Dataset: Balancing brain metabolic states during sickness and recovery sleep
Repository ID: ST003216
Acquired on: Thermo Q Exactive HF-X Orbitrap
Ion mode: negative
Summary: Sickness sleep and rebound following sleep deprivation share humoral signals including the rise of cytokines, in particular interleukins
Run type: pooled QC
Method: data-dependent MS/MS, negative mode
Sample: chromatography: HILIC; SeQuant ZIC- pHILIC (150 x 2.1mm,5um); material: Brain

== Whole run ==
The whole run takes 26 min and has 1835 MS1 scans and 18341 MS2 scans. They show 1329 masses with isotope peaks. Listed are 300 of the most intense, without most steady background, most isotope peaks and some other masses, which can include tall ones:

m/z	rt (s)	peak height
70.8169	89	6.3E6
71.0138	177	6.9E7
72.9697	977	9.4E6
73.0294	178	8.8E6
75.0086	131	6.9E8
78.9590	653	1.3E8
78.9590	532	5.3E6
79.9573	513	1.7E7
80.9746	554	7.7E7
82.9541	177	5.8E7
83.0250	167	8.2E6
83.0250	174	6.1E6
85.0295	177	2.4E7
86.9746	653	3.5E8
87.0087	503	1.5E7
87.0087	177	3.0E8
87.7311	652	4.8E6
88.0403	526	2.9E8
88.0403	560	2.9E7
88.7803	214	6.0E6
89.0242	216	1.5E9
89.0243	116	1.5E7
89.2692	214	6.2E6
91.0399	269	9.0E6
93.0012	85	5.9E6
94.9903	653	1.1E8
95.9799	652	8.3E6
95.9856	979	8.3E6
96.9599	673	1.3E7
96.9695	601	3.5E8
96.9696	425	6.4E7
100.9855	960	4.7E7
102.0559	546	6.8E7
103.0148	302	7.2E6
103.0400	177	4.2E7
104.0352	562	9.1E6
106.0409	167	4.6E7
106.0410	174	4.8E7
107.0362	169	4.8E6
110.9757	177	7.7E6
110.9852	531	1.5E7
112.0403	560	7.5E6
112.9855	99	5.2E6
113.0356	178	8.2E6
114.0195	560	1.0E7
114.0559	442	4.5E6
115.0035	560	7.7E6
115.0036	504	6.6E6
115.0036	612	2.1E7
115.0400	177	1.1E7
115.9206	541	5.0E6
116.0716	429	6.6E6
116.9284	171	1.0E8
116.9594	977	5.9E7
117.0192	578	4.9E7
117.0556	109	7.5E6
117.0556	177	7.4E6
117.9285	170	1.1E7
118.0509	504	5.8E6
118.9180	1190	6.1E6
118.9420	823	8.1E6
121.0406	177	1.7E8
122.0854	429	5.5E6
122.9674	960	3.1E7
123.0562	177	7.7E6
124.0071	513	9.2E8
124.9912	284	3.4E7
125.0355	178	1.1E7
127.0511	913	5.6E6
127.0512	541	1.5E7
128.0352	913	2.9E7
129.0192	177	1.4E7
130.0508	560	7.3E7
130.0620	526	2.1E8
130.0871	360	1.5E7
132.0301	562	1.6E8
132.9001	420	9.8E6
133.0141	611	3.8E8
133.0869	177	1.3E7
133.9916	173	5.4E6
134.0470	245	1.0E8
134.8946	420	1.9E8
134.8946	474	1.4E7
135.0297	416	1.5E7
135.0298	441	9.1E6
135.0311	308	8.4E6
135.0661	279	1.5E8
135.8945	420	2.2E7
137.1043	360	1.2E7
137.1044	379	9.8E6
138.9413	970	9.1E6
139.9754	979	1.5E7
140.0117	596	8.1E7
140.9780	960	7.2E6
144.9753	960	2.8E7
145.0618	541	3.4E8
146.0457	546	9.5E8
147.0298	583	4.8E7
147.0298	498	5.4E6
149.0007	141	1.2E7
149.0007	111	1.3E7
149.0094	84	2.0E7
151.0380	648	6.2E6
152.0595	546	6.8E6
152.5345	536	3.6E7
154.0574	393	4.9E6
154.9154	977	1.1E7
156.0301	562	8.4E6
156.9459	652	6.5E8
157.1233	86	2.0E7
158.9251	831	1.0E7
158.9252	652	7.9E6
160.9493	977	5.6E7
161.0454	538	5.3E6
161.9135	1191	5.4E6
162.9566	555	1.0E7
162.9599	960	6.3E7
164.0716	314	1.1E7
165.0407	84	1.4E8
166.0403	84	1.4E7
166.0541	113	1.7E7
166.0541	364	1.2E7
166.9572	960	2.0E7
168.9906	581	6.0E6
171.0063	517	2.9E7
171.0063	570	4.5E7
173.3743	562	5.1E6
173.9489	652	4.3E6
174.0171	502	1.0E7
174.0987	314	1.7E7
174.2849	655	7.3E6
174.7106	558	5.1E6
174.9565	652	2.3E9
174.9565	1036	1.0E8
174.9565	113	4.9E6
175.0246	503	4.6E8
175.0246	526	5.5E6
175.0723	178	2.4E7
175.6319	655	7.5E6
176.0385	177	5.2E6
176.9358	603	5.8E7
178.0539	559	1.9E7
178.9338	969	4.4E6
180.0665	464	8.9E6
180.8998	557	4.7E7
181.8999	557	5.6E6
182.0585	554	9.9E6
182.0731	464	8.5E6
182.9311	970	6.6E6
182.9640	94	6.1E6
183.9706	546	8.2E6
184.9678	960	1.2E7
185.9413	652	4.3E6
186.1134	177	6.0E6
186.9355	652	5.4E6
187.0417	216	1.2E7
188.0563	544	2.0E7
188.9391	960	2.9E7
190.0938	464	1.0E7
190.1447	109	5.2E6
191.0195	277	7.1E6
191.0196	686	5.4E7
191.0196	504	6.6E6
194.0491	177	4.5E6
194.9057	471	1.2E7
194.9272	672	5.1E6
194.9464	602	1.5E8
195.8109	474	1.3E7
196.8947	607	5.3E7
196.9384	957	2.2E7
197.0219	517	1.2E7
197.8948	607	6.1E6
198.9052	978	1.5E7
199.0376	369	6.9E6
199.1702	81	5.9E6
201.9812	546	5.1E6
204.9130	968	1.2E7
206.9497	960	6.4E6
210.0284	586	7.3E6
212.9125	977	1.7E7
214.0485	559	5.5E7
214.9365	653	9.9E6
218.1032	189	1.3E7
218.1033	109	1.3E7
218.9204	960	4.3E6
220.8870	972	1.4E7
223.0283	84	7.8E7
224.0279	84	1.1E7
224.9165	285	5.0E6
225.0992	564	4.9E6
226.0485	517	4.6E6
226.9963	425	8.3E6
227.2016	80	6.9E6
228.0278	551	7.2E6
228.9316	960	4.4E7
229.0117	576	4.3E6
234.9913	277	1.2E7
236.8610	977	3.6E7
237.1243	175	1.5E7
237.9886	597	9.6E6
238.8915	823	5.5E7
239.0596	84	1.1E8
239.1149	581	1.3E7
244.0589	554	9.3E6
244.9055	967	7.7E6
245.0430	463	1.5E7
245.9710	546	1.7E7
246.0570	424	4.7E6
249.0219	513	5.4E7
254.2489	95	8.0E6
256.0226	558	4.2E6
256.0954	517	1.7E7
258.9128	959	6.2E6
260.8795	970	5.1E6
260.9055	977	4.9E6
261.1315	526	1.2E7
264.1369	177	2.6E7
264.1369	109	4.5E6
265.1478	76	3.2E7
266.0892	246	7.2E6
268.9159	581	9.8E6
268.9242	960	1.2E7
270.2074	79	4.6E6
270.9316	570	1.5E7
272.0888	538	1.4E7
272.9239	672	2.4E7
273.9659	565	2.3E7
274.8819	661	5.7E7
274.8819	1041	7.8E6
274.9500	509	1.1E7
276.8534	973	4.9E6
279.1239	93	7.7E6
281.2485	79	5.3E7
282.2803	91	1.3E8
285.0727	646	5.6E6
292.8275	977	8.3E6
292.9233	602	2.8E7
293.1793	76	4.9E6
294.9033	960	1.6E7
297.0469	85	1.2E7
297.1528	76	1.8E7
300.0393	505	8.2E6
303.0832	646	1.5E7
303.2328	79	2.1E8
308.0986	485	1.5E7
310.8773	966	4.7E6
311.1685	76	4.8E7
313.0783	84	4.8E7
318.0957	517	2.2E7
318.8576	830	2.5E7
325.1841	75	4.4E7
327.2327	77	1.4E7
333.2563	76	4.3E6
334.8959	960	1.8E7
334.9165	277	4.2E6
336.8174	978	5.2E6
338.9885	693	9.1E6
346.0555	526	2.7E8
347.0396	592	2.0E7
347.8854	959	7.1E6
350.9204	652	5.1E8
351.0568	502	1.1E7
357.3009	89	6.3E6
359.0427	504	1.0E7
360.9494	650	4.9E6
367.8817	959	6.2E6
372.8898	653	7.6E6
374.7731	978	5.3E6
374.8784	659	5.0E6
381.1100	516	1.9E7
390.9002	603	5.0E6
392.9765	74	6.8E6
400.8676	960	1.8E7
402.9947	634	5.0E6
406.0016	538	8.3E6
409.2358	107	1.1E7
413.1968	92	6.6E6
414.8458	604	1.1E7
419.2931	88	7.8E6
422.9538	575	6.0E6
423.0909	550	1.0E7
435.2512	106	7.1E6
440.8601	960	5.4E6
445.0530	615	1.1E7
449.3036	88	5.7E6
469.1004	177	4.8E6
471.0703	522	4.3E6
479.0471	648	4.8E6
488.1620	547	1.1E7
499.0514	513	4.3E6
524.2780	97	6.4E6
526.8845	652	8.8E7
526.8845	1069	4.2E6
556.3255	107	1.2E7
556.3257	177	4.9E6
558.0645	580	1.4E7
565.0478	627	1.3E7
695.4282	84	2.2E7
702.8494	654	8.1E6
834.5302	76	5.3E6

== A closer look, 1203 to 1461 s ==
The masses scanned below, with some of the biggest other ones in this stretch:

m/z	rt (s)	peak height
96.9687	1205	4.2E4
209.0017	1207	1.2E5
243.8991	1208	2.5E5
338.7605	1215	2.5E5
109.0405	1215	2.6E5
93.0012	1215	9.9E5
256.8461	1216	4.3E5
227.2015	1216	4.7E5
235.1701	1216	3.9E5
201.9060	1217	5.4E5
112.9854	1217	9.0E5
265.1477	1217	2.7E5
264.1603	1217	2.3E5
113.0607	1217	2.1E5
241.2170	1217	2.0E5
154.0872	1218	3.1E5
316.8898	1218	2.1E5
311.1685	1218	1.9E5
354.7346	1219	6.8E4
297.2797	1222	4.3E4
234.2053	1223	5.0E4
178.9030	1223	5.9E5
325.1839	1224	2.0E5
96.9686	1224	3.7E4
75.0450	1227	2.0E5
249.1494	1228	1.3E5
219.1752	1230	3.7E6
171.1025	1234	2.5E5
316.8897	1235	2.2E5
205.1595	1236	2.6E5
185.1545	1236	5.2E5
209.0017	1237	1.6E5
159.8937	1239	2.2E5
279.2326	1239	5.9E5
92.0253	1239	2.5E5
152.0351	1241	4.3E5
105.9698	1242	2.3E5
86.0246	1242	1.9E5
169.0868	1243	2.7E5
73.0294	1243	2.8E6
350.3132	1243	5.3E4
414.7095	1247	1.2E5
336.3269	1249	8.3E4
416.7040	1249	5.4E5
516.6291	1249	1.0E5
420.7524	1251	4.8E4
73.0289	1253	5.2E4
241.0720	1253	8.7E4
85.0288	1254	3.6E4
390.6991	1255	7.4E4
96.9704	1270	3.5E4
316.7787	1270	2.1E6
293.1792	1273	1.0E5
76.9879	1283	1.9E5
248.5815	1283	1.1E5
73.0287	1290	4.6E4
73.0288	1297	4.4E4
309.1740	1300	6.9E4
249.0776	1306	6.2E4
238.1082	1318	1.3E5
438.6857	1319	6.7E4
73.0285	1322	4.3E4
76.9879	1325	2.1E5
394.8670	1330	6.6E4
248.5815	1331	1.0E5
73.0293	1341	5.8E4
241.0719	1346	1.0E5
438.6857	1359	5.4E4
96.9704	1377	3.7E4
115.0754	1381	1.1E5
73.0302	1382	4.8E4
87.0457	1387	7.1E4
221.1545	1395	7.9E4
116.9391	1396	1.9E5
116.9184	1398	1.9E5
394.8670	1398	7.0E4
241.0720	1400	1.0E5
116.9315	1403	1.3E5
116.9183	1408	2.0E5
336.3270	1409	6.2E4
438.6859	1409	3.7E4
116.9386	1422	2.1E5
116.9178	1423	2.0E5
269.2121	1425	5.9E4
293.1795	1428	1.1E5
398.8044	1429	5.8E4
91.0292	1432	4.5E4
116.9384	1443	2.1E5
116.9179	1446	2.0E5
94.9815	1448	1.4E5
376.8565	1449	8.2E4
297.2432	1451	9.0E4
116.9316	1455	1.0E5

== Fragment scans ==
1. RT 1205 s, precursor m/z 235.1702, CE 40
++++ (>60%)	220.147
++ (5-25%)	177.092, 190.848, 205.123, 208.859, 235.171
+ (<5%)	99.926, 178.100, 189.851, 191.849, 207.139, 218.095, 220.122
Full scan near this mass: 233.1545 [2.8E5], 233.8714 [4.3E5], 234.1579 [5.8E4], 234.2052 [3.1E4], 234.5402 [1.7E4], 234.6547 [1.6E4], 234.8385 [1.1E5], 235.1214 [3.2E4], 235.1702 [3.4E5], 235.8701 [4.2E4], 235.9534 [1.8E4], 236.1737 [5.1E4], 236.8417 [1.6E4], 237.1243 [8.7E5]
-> Ion C15H23O2-, likely [M-H]- of C15H24O2; structure open.
Ranked candidates for C15H24O2 [M-H]-:
2,6-di-tert-butyl-4-methoxyphenol, COc1cc(C(C)(C)C)c(O)c(C(C)(C)C)c1, p=0.31
2,5-Di-tert-butyl-4-methoxyphenol, COc1cc(C(C)(C)C)c(O)cc1C(C)(C)C, p=0.16
none of these, p=0.53
Peaks:
235.171 precursor
220.147 C14H20O2-•
205.123 C13H17O2- (loss of C2H6)
177.092 C11H13O2- (loss of C4H10)

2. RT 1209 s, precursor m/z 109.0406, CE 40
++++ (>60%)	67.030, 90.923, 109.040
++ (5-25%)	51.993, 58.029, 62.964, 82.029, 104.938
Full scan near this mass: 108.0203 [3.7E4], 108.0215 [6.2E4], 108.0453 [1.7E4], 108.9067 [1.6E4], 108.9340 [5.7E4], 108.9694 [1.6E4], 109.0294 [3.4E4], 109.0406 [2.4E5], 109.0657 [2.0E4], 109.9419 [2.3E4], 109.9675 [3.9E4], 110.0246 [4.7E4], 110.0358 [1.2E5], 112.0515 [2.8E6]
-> Ion C5H5N2O-, likely [M-H]- of C5H6N2O; structure open.

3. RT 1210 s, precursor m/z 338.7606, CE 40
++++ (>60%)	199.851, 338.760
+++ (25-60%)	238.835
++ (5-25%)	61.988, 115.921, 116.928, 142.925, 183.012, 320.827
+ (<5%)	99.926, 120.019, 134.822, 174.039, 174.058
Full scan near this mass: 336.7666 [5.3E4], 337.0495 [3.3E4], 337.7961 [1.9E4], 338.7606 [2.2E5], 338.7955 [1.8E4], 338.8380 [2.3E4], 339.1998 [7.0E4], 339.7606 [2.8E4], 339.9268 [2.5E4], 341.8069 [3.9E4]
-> Likely inorganic or metal-containing ion.

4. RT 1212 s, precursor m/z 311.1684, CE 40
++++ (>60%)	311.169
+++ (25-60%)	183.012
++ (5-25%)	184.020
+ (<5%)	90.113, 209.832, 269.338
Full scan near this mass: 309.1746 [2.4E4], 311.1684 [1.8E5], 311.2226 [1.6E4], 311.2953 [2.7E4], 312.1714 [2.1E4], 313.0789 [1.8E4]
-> Best ion formula, uncertain: C17H27O3S-.
Peaks:
311.169 precursor
184.020 C8H8O3S-•
183.012 C8H7O3S-

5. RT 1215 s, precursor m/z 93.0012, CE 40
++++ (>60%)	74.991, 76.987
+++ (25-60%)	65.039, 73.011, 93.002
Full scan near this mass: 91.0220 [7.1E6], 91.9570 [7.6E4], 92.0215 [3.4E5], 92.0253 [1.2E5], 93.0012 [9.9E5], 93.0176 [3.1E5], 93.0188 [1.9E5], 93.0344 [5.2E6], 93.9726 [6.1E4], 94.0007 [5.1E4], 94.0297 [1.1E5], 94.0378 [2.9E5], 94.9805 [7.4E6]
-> Best ion formula, uncertain: C2H5O2S-. This ion alone may not settle the call. The spectrum may be mixed.

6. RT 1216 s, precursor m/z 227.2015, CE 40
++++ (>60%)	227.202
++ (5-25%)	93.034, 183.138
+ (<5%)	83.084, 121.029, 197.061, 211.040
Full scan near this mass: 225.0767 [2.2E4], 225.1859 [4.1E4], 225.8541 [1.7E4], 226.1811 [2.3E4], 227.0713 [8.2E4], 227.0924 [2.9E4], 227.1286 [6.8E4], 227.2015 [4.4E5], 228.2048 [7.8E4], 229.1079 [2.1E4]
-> Ion C14H27O2-, likely [M-H]- of C14H28O2; structure open.

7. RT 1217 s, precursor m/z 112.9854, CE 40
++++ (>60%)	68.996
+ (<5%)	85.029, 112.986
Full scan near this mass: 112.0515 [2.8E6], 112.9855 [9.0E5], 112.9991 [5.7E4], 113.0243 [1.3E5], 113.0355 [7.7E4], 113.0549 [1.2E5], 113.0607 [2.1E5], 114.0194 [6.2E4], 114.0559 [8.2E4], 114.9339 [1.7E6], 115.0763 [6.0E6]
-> [M-H]- of C2HF3O2; a weak lead is Trifluoroacetic acid, O=C(O)C(F)(F)F or something close to it. Likely class: Carboxylic acids and derivatives.
Ranked candidates for C2HF3O2 [M-H]-:
Trifluoroacetic acid, O=C(O)C(F)(F)F, p=0.49
none of these, p=0.51
Peaks:
112.986 precursor
68.996 CF3- (loss of CO2)

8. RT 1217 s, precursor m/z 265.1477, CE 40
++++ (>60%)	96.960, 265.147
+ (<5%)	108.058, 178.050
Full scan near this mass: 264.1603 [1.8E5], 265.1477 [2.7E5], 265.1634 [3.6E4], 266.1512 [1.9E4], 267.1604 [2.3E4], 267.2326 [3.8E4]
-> Ion C12H25O4S-, likely [M-H]- of C12H26O4S; structure open. Likely class: Organic sulfuric acids and derivatives.
Peaks:
265.147 precursor
96.960 HO4S-

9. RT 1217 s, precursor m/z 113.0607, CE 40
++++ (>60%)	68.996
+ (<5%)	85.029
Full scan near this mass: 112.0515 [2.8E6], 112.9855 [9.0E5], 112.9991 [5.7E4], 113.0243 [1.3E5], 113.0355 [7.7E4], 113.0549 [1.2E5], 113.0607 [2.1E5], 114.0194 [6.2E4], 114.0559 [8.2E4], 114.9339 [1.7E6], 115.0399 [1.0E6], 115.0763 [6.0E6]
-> Ion C6H9O2-, likely [M-H]- of C6H10O2; structure open. Much of the strong signal is not assigned to this ion. The spectrum may be mixed.

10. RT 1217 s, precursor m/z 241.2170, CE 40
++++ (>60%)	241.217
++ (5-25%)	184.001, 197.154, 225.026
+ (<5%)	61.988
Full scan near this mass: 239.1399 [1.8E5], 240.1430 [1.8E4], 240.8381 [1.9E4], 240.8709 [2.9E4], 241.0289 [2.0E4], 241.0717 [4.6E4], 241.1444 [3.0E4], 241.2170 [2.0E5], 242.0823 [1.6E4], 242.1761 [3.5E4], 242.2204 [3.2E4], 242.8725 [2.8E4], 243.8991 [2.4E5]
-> Ion formula C15H29O2-; adduct and structure open.

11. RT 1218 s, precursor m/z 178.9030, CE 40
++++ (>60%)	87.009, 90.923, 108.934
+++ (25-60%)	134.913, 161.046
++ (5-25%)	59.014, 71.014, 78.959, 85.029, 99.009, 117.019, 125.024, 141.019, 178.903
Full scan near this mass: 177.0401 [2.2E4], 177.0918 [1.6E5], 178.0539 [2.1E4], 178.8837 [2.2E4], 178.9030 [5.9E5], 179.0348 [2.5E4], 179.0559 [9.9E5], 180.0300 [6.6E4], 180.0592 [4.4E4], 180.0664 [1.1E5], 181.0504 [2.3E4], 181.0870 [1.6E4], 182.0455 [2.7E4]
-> Likely inorganic or metal-containing ion. This scan alone may not settle the call. The spectrum may be mixed.

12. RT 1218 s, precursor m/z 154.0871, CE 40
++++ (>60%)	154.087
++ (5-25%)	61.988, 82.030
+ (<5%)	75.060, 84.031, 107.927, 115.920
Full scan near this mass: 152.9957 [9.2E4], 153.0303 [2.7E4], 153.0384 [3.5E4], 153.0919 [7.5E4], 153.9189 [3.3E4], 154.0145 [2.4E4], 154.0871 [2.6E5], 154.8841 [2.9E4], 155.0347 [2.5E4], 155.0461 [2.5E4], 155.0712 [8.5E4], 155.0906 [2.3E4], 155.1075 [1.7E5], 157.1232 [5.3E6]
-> Best ion formula, uncertain: C8H12NO2-. This scan alone may not settle the call.

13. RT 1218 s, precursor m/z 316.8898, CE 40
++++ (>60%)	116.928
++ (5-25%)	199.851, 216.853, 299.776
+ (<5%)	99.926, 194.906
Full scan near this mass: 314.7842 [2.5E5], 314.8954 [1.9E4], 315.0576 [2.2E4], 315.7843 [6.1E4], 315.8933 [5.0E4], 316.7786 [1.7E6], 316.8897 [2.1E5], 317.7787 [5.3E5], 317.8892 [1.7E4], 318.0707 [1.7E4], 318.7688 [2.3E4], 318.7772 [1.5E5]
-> Likely inorganic or metal-containing ion. The spectrum may be mixed.

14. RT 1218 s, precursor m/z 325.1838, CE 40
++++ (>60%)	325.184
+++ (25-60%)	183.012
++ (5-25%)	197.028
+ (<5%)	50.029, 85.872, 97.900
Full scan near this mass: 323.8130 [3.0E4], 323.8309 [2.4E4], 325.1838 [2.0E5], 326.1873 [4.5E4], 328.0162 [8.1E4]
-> [M-H]- of C18H30O3S; a weak lead is Dodecylbenzenesulfonic acid, CCCCCCCCCCCCc1ccc(S(=O)(=O)O)cc1 or something close to it. Likely class: Benzene and substituted derivatives.
Ranked candidates for C18H30O3S [M-H]-:
Dodecylbenzenesulfonic acid, CCCCCCCCCCCCc1ccc(S(=O)(=O)O)cc1, p=0.49
4-dodecan-3-ylbenzenesulfonic acid, CCCCCCCCCC(CC)c1ccc(S(=O)(=O)O)cc1, p=0.09
2-dodecylbenzenesulfonic acid, CCCCCCCCCCCCc1ccccc1S(=O)(=O)O, p=0.06
none of these, p=0.36
Peaks:
325.184 precursor
197.028 C9H9O3S-
183.012 C8H7O3S-

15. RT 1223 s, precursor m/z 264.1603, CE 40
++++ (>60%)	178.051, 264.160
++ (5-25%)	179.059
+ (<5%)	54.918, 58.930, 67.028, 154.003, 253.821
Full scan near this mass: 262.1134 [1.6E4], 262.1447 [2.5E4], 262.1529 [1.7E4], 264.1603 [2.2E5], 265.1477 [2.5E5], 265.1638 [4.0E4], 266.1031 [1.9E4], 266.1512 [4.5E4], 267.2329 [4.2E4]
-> Best ion formula, uncertain: C15H22NO3-.
Peaks:
264.160 precursor
179.059 C9H9NO3-•
178.051 C9H8NO3- (loss of C6H14)

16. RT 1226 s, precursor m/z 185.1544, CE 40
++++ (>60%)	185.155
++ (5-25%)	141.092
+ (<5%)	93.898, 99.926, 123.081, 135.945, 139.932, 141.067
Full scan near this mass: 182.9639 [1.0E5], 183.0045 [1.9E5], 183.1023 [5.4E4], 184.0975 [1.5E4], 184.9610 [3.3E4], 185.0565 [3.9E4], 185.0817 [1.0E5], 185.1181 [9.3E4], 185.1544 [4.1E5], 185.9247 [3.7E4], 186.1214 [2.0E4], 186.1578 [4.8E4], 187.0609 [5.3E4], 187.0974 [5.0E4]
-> Ion C11H21O2-, likely [M-H]- of C11H22O2; structure open.

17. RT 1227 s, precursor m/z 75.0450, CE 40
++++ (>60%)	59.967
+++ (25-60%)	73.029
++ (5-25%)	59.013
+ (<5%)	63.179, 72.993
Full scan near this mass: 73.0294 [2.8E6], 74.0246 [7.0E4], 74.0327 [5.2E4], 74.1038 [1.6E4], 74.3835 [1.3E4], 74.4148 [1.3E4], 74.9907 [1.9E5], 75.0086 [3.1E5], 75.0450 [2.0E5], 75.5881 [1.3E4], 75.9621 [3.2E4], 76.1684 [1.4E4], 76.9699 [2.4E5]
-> Ion C3H7O2-, likely [M-H]- of C3H8O2; structure open. The spectrum may be mixed.

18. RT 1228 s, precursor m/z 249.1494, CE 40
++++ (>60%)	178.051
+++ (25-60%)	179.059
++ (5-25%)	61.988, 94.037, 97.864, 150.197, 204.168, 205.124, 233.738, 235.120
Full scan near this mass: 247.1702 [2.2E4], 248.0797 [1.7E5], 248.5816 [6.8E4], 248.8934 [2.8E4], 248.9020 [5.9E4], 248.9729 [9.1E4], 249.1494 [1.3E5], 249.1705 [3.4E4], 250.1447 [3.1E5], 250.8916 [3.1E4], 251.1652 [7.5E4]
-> Best ion formula, uncertain: C15H21O3-. Much of the strong signal is not assigned to this ion. The spectrum may be mixed.

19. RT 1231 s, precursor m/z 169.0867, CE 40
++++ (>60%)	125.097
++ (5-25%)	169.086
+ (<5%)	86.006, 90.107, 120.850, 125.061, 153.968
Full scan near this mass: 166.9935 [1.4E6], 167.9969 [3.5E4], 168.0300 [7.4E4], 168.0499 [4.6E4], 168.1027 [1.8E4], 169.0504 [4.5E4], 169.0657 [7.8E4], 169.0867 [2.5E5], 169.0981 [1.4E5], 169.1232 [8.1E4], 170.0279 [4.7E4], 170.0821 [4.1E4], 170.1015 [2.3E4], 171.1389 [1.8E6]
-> Ion C9H13O3-, likely [M-H]- of C9H14O3; structure open. This scan alone may not settle the call. The spectrum may be mixed.
Ranked candidates for C9H14O3 [M-H]-:
1,2,2-trimethyl-4-oxocyclopentane-1-carboxylic acid, CC1(C)CC(=O)CC1(C)C(=O)O, p=0.11
CC(=O)C1CC(C(=O)O)C1(C)C, p=0.06
2,2-dimethyl-4-oxocyclohexane-1-carboxylic acid, CC1(C)CC(=O)CCC1C(=O)O, p=0.03
none of these, p=0.80
Peaks:
169.086 precursor
125.097 C8H13O- (loss of CO2)

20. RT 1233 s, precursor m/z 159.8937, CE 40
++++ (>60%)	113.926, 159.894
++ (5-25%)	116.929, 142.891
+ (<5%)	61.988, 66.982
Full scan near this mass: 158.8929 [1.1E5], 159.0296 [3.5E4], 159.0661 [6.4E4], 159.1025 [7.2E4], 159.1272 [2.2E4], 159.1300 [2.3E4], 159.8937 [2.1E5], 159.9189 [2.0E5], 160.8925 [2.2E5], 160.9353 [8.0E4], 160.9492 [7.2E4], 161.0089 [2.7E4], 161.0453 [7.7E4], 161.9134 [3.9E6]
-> Likely inorganic or metal-containing ion. The spectrum may be mixed.

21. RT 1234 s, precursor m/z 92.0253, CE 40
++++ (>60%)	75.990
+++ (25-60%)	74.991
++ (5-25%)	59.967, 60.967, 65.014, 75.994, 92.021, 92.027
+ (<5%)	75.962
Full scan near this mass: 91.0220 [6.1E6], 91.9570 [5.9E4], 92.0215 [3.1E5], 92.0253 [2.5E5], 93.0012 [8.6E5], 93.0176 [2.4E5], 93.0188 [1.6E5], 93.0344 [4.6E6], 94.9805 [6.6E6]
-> Ion formula C4H2N3-; adduct and structure open. May be an in-source fragment. Much of the strong signal is not assigned to this ion. The spectrum may be mixed.

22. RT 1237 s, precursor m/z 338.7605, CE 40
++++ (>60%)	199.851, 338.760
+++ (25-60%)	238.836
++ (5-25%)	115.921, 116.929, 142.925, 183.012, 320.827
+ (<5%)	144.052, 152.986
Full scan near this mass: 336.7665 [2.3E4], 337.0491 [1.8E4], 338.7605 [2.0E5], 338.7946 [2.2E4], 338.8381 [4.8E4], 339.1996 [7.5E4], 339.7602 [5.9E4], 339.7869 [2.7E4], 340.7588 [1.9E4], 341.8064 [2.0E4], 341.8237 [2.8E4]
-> Likely inorganic or metal-containing ion.

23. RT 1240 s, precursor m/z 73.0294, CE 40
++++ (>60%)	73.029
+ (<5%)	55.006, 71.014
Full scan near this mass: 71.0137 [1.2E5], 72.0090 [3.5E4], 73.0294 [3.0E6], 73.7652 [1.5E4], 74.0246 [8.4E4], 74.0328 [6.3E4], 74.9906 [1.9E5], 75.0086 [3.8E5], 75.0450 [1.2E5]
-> Best ion formula, uncertain: C3H5O2-. May be an in-source fragment.

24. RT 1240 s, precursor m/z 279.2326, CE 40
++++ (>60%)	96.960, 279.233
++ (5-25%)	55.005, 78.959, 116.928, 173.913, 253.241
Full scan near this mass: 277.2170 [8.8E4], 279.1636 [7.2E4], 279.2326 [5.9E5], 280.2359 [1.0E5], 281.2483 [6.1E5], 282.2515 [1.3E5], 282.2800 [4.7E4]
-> Best ion formula, uncertain: C18H31O2-.

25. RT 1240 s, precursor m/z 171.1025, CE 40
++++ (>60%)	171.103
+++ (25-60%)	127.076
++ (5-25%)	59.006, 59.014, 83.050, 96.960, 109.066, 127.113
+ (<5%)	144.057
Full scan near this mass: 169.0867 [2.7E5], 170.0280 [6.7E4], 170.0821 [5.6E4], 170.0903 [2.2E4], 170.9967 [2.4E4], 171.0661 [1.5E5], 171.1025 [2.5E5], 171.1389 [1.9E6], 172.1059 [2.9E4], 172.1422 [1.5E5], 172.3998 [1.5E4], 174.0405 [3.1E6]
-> Best ion formula, uncertain: C9H15O3-. This scan alone may not settle the call. The spectrum may be mixed.
Peaks:
171.103 precursor
127.113 C8H15O- (loss of CO2)
127.076 C7H11O2- (loss of C2H4O)
109.066 C7H9O- (loss of C2H6O2)
83.050 C5H7O- (loss of C4H8O2)
59.014 C2H3O2-

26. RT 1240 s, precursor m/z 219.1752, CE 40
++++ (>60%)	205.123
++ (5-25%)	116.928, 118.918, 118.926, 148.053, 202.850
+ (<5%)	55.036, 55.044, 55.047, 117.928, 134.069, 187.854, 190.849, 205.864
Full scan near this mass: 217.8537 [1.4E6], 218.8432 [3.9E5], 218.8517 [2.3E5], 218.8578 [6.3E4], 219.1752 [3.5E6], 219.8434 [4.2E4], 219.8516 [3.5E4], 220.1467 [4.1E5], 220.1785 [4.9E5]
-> Best ion formula, uncertain: C15H23O-. Much of the strong signal is not assigned to this ion.

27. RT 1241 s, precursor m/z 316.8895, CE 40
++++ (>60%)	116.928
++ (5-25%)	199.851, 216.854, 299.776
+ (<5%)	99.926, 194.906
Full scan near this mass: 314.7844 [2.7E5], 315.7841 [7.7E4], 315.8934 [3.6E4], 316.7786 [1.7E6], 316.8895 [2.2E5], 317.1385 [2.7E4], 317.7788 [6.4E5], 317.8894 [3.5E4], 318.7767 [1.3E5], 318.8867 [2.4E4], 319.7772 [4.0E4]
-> Likely inorganic or metal-containing ion. The spectrum may be mixed.

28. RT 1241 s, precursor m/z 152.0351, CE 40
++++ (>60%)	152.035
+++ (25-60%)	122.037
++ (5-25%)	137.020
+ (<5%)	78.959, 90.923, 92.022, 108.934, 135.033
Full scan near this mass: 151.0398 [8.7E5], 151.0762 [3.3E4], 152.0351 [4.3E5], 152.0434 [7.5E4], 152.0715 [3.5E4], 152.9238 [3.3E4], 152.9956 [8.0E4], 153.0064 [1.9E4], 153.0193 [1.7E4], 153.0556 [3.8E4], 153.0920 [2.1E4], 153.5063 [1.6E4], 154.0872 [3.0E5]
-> Ion C7H6NO3-, likely [M-H]- of C7H7NO3; structure open.

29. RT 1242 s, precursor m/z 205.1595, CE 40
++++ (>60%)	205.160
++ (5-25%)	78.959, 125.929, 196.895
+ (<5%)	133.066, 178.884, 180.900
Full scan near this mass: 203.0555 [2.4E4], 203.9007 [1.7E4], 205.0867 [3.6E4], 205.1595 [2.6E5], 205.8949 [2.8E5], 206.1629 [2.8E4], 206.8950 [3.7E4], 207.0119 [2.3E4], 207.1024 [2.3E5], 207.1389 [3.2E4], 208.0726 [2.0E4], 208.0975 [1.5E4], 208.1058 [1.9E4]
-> Best ion formula, uncertain: C14H21O-. This spectrum alone may not be enough to confirm it.

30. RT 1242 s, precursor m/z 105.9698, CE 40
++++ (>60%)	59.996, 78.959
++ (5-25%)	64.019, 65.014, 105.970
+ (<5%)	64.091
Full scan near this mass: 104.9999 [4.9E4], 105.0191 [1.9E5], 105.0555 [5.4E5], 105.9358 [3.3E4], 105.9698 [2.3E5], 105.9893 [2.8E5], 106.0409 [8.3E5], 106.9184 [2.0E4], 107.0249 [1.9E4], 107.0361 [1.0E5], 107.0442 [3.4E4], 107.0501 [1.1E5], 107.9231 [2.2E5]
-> Ion formula CHNO3P-; adduct and structure open. This ion alone may not settle the call.
Peaks:
105.970 precursor
78.959 O3P- (loss of HCN)

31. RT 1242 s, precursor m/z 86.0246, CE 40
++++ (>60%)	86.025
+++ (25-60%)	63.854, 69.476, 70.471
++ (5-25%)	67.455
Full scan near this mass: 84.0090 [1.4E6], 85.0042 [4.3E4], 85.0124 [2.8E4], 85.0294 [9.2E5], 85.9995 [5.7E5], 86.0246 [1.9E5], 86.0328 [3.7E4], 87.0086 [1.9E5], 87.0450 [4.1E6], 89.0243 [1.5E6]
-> Ion formula C3H4NO2-; adduct and structure open. This ion alone may not settle the call. The spectrum may be mixed.

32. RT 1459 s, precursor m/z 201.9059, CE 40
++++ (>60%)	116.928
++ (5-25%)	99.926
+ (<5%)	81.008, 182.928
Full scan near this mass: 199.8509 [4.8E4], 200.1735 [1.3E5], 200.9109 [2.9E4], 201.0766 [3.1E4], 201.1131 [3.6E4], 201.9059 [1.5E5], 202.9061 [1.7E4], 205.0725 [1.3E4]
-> Likely inorganic or metal-containing ion.

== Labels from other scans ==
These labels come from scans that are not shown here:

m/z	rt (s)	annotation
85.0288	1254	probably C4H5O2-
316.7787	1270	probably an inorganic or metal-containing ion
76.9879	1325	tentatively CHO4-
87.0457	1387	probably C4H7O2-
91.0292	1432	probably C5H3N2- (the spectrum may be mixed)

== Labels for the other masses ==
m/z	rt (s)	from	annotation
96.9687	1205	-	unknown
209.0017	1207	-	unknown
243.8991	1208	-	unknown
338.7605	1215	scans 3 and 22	probably an inorganic or metal-containing ion
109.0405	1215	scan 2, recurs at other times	probably C5H6N2O [M-H]- (perhaps background, or a peak's tail)
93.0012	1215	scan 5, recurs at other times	tentatively C2H5O2S- (the spectrum may be mixed) (perhaps background, or a peak's tail)
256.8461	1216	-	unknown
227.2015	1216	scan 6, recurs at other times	probably C14H28O2 [M-H]- (perhaps background, or a peak's tail)
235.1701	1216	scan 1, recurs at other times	probably C15H24O2 [M-H]- (perhaps background, or a peak's tail)
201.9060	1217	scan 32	probably an inorganic or metal-containing ion
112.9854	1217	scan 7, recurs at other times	tentatively Trifluoroacetic acid or an isomer, C2HF3O2 [M-H]-, usually a lab contaminant (perhaps background, or a peak's tail)
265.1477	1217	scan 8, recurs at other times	probably C12H26O4S [M-H]- (perhaps background, or a peak's tail)
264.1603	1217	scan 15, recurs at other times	tentatively C15H22NO3- (perhaps background, or a peak's tail)
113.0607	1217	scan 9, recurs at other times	probably C6H10O2 [M-H]- (the spectrum may be mixed) (perhaps background, or a peak's tail)
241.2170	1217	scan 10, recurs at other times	probably C15H29O2- (perhaps background, or a peak's tail)
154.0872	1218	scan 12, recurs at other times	tentatively C8H12NO2- (perhaps background, or a peak's tail)
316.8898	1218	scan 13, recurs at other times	probably an inorganic or metal-containing ion (perhaps background, or a peak's tail)
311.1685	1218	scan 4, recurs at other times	tentatively C17H27O3S- (perhaps background, or a peak's tail)
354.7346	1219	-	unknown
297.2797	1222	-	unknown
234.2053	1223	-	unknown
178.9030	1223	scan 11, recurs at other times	probably an inorganic or metal-containing ion (perhaps background, or a peak's tail)
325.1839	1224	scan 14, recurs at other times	tentatively Dodecylbenzenesulfonic acid or an isomer, C18H30O3S [M-H]-, usually a lab contaminant (perhaps background, or a peak's tail)
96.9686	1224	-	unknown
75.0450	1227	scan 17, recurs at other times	probably C3H8O2 [M-H]- (the spectrum may be mixed) (perhaps background, or a peak's tail)
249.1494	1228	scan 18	tentatively C15H21O3- (the spectrum may be mixed)
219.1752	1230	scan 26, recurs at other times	tentatively C15H23O- (the spectrum may be mixed) (perhaps background, or a peak's tail)
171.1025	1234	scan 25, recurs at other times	tentatively C9H15O3- (the spectrum may be mixed) (perhaps background, or a peak's tail)
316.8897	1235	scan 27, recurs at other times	probably an inorganic or metal-containing ion (perhaps background, or a peak's tail)
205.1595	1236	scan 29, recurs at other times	tentatively C14H21O- (perhaps background, or a peak's tail)
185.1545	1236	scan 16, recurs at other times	probably C11H22O2 [M-H]- (perhaps background, or a peak's tail)
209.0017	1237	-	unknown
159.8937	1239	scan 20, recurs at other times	probably an inorganic or metal-containing ion (perhaps background, or a peak's tail)
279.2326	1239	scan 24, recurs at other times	tentatively C18H31O2- (perhaps background, or a peak's tail)
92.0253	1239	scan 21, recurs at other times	probably C4H2N3- (the spectrum may be mixed) (perhaps background, or a peak's tail)
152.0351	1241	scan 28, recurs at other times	probably C7H7NO3 [M-H]- (perhaps background, or a peak's tail)
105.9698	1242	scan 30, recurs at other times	probably CHNO3P- (perhaps background, or a peak's tail)
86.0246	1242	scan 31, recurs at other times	probably C3H4NO2- (the spectrum may be mixed) (perhaps background, or a peak's tail)
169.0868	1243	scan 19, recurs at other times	probably C9H14O3 [M-H]- (the spectrum may be mixed) (perhaps background, or a peak's tail)
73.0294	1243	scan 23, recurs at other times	tentatively C3H5O2- (perhaps background, or a peak's tail)
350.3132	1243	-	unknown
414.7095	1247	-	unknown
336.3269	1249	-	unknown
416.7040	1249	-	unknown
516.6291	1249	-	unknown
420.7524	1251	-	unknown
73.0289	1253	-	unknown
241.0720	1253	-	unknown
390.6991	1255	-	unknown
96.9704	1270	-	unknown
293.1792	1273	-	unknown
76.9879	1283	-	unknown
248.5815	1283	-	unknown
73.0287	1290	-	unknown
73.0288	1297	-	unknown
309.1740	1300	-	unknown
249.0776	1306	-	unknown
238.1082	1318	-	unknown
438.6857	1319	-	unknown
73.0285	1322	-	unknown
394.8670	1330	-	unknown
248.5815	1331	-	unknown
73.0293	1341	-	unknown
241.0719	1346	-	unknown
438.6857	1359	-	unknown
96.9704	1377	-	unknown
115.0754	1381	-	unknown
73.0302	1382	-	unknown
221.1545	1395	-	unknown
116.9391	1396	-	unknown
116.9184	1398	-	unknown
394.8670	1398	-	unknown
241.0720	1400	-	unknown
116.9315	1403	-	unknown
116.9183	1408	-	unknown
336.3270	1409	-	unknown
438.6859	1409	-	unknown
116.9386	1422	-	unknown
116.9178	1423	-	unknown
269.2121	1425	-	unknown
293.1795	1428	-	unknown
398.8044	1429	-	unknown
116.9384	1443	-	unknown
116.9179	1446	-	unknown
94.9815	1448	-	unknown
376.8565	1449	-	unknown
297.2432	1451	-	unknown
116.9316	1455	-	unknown